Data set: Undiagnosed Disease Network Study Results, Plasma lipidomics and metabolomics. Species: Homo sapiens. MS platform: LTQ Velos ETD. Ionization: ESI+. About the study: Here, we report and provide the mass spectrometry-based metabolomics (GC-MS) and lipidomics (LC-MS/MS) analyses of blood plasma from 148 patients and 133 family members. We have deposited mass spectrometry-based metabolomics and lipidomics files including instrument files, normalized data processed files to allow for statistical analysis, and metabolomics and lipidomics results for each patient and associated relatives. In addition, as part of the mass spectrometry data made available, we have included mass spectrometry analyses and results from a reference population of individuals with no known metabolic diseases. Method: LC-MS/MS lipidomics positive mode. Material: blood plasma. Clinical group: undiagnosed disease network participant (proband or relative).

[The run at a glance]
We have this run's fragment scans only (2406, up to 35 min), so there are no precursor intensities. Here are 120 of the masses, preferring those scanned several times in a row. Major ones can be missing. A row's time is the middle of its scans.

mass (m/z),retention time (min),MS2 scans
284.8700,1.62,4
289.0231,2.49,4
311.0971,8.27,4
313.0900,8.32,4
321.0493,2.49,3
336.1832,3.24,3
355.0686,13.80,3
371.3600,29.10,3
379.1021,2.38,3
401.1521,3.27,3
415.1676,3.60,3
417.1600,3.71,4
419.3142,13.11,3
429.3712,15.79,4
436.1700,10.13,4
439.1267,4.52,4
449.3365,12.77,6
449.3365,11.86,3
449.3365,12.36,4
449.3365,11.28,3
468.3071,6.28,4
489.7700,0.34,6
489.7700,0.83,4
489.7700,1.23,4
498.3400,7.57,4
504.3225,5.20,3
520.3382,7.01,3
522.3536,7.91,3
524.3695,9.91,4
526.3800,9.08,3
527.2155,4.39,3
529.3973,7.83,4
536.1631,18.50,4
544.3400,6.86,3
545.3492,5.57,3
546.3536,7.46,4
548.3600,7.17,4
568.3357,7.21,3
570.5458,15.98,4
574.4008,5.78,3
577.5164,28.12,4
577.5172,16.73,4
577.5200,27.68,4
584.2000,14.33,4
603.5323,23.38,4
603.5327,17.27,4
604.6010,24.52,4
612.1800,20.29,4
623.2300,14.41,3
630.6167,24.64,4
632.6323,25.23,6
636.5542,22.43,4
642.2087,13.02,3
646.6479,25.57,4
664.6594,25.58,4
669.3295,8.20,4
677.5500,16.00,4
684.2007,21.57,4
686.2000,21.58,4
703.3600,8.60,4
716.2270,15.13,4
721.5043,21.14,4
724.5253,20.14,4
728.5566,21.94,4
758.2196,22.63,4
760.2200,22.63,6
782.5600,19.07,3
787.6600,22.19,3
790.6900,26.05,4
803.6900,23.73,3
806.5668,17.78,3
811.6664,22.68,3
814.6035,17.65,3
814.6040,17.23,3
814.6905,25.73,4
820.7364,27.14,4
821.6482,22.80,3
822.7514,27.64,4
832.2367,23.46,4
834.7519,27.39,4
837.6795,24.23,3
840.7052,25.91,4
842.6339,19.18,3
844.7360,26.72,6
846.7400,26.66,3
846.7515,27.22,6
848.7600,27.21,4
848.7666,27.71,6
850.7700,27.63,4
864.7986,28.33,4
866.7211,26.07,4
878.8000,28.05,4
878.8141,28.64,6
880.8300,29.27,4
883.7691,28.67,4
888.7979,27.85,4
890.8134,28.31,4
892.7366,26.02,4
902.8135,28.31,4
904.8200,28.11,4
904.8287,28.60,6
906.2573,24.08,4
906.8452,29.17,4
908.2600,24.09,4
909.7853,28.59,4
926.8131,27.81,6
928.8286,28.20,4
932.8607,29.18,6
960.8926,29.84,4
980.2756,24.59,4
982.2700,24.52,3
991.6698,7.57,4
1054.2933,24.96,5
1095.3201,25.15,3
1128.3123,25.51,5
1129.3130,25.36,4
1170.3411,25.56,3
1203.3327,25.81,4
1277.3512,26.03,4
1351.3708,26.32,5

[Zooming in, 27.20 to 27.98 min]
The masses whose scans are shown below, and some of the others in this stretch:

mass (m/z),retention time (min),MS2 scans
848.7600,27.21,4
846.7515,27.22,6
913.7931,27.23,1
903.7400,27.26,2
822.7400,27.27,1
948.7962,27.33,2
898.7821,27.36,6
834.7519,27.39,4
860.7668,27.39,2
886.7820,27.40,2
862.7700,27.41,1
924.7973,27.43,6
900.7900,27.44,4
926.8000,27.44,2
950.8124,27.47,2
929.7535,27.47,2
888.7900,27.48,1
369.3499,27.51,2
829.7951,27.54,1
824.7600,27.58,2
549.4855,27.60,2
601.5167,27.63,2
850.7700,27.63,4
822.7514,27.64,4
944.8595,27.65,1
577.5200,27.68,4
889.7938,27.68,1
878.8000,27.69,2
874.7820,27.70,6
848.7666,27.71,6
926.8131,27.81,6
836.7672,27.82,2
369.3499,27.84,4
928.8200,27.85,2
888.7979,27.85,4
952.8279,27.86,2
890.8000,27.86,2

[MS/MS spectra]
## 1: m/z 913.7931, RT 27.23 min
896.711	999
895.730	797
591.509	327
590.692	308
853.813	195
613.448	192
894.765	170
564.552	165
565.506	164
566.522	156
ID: Ion formula probably C57H105N2O6+. This ion alone may not settle the call.

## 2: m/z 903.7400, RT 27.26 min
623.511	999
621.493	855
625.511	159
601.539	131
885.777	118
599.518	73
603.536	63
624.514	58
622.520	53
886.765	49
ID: The ion is C57H100NaO6+. This ion alone may not settle the call.

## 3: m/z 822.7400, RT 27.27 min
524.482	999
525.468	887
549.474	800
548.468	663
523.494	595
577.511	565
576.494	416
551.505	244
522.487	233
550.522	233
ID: Ion formula probably C51H98NO6+. The selected precursor is its M+2 isotope peak. Confidence 0.75.

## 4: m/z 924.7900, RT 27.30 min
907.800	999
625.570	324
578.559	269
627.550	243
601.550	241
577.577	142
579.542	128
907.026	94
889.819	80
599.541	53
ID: Ion formula probably C59H104NO6+. The selected precursor is its M+2 isotope peak.

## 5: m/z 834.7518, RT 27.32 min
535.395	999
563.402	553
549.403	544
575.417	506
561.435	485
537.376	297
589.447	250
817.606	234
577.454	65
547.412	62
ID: Ion formula probably C52H100NO6+. Some main peaks are unassigned, so the spectrum may be mixed.

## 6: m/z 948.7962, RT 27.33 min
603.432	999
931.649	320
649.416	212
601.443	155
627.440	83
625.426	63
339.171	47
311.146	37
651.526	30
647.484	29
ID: Ion formula probably C61H106NO6+. This scan alone may not settle the call. Some main peaks are unassigned, so the spectrum may be mixed.

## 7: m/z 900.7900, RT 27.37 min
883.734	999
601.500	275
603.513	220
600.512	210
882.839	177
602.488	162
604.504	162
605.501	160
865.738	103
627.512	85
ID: The ion is C57H104NO6+. The selected precursor is its M+2 isotope peak.

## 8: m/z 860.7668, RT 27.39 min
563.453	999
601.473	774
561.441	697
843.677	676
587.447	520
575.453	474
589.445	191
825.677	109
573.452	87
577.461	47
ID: Ion formula probably C54H102NO6+. This scan alone may not settle the call. Some main peaks are unassigned, so the spectrum may be mixed.

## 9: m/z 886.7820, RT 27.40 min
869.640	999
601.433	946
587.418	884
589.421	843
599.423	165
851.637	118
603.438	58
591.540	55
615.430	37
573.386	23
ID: Ion formula probably C56H104NO6+. Some main peaks are unassigned, so the spectrum may be mixed.

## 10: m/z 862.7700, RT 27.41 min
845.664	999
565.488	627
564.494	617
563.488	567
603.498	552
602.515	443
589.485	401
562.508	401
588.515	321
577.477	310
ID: Ion formula probably C54H102NO6+. The selected precursor is its M+2 isotope peak.

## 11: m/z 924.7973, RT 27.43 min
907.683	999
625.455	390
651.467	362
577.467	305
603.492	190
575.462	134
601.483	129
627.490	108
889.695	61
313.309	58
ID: The ion is C59H106NO6+. This scan alone may not settle the call. Some main peaks are unassigned, so the spectrum may be mixed.

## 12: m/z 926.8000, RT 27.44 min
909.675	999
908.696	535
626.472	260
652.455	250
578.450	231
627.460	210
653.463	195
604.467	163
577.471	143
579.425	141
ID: Ion formula probably C59H106NO6+. The selected precursor is its M+2 isotope peak.

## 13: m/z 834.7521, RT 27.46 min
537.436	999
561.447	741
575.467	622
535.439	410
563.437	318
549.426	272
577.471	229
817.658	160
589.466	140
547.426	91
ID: Ion formula probably C52H100NO6+. Some main peaks are unassigned, so the spectrum may be mixed.

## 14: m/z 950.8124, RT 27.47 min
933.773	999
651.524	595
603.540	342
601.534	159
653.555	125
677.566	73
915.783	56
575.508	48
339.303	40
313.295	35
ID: The ion is C61H108NO6+.

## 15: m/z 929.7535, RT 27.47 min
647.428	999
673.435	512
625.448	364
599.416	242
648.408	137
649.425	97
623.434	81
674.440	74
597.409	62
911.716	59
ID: Ion C59H102NaO6+, likely [M+Na]+ of C59H102O6; structure open. Confidence 0.90. Class: Glycerolipids. This scan alone may not settle the call.
Peak assignments:
- m/z 625.448 C39H61O6+
- m/z 647.428 C39H60NaO6+

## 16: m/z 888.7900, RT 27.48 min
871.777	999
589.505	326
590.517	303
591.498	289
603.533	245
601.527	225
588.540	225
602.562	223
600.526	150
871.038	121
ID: The ion is C56H104NO6+. The selected precursor is its M+2 isotope peak.

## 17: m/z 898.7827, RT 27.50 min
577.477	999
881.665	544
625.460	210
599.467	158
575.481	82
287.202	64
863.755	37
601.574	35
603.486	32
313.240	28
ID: Ion formula probably C57H104NO6+. Some main peaks are unassigned, so the spectrum may be mixed.

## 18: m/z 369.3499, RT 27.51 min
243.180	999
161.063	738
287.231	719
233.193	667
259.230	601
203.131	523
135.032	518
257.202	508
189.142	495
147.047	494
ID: The ion is C27H45+. This scan alone may not settle the call. Some main peaks are unassigned, so the spectrum may be mixed.

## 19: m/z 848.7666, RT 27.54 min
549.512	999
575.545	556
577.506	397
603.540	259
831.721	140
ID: Ion formula probably C53H102NO6+. Confidence 0.75.
Peak assignments:
- m/z 577.506 C36H67NO4+•

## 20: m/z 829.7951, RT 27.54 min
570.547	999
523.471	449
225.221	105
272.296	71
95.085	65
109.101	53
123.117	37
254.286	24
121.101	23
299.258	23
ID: Fragments with one fitting formula: 109.101 C8H13+, 95.085 C7H11+.

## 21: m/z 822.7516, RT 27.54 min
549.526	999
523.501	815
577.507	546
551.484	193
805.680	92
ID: Ion formula probably C51H100NO6+.

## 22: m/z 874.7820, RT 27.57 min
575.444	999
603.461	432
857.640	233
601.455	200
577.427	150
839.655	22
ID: Ion formula probably C55H104NO6+. This scan alone may not settle the call. Some main peaks are unassigned, so the spectrum may be mixed.

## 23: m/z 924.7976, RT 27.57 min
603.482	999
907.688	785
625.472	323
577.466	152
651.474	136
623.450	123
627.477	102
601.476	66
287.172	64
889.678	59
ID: Appears at about the same time as scan 15, and together they fit one molecule, C59H102O6, as [M+Na]+ there and [M+NH4]+ here. So this ion is probably C59H106NO6+.

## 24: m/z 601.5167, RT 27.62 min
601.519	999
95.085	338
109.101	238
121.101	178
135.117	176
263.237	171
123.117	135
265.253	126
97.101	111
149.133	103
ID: Ion formula probably C39H69O4+. Confidence 0.85.
Peak assignments:
- m/z 95.085 C7H11+
- m/z 97.101 C7H13+
- m/z 109.101 C8H13+
- m/z 121.101 C9H13+
- m/z 123.117 C9H15+
- m/z 135.117 C10H15+
- m/z 149.133 C11H17+
- m/z 263.237 C18H31O+
- m/z 265.253 C18H33O+
- m/z 601.519 C39H69O4+ (precursor)

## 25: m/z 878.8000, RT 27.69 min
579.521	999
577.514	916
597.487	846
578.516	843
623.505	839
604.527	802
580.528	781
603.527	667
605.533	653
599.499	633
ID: Unknown.

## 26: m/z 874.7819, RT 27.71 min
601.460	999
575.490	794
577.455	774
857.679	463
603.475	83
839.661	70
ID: Ion formula probably C55H104NO6+. This scan alone may not settle the call. Some main peaks are unassigned, so the spectrum may be mixed.

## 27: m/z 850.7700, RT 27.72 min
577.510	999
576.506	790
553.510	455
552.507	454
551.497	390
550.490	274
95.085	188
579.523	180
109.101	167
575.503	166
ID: Ion formula probably C53H102NO6+. The selected precursor is its M+2 isotope peak.

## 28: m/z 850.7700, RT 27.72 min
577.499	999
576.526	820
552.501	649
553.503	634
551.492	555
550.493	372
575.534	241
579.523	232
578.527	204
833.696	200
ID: Ion formula probably C53H102NO6+. The selected precursor is its M+2 isotope peak.

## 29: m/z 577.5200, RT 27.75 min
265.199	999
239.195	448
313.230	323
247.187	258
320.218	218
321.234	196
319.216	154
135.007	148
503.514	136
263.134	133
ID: The ion is C37H69O4+. This scan alone may not settle the call. Some main peaks are unassigned, so the spectrum may be mixed.

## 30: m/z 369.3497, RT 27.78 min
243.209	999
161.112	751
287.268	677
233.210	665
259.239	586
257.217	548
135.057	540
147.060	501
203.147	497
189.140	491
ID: Ion formula probably C27H45+. This scan alone may not settle the call. Some main peaks are unassigned, so the spectrum may be mixed.

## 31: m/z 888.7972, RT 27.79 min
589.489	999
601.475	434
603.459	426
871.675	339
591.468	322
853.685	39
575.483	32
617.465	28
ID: Ion formula probably C56H106NO6+.

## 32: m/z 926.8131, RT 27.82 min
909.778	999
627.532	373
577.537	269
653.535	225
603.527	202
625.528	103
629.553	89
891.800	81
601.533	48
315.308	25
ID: The ion is C59H108NO6+.

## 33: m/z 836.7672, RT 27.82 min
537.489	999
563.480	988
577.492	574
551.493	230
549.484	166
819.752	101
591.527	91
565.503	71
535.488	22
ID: Ion formula probably C52H102NO6+.

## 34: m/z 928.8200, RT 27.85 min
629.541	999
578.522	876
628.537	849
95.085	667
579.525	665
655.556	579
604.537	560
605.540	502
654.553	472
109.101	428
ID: The ion is C59H108NO6+. The selected precursor is its M+2 isotope peak.

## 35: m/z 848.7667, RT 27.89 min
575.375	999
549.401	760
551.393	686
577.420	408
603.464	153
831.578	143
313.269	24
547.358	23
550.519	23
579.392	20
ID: Ion formula probably C53H102NO6+. Some main peaks are unassigned, so the spectrum may be mixed.

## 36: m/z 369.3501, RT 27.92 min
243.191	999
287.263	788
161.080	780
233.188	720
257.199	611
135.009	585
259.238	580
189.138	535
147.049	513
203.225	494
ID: Ion formula probably C27H45+. This scan alone may not settle the call. Some main peaks are unassigned, so the spectrum may be mixed.

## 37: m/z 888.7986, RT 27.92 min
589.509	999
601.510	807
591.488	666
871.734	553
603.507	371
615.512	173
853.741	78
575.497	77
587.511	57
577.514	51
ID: Ion formula probably C56H106NO6+. This scan alone may not settle the call.

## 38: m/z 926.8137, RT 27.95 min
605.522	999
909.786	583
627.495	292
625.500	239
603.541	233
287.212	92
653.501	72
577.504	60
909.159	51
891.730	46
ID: The ion is C59H108NO6+. This scan alone may not settle the call. Some main peaks are unassigned, so the spectrum may be mixed.

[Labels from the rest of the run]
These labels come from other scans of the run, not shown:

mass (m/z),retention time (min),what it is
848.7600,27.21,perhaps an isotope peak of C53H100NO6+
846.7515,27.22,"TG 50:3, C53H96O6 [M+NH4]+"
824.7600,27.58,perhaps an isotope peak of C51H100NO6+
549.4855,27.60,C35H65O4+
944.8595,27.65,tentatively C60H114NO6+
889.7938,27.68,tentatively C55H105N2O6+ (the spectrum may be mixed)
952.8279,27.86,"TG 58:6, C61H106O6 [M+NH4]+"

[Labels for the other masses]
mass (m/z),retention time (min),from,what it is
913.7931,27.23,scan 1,tentatively C57H105N2O6+
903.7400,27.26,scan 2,probably C57H100NaO6+
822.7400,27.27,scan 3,perhaps an isotope peak of C51H98NO6+
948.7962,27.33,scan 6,tentatively C61H106NO6+ (the spectrum may be mixed)
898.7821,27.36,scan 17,tentatively C57H104NO6+ (the spectrum may be mixed)
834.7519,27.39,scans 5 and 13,tentatively C52H100NO6+ (the spectrum may be mixed)
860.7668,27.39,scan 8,tentatively C54H102NO6+ (the spectrum may be mixed)
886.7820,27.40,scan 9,tentatively C56H104NO6+ (the spectrum may be mixed)
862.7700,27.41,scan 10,perhaps an isotope peak of C54H102NO6+
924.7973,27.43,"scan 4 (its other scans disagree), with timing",probably [M+NH4]+ of the molecule that gives 929.7535 (C59H102O6)
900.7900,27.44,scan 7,perhaps an isotope peak of C57H104NO6+
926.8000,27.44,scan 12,perhaps an isotope peak of C59H106NO6+
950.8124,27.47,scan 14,probably C61H108NO6+
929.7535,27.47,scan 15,probably C59H102O6 [M+Na]+
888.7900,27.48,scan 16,perhaps an isotope peak of C56H104NO6+
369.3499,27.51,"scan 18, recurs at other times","probably C27H45+ (the spectrum may be mixed) (perhaps background, or a peak's tail)"
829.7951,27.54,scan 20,unlabelled
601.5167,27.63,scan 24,tentatively C39H69O4+
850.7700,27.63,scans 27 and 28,perhaps an isotope peak of C53H102NO6+
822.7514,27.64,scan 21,tentatively C51H100NO6+
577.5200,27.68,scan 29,probably C37H69O4+ (the spectrum may be mixed)
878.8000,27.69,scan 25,unlabelled
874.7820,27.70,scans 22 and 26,tentatively C55H104NO6+ (the spectrum may be mixed)
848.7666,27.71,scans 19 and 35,tentatively C53H102NO6+
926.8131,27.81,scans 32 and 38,probably C59H108NO6+
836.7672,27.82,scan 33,tentatively C52H102NO6+
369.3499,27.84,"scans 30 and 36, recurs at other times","tentatively C27H45+ (the spectrum may be mixed) (perhaps background, or a peak's tail)"
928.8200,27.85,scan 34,perhaps an isotope peak of C59H108NO6+
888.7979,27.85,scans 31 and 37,tentatively C56H106NO6+
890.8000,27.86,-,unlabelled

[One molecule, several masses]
- At 27.47 min, 2 masses probably come from one molecule, C59H102O6: 929.7535 [M+Na]+ and 924.7973 [M+NH4]+.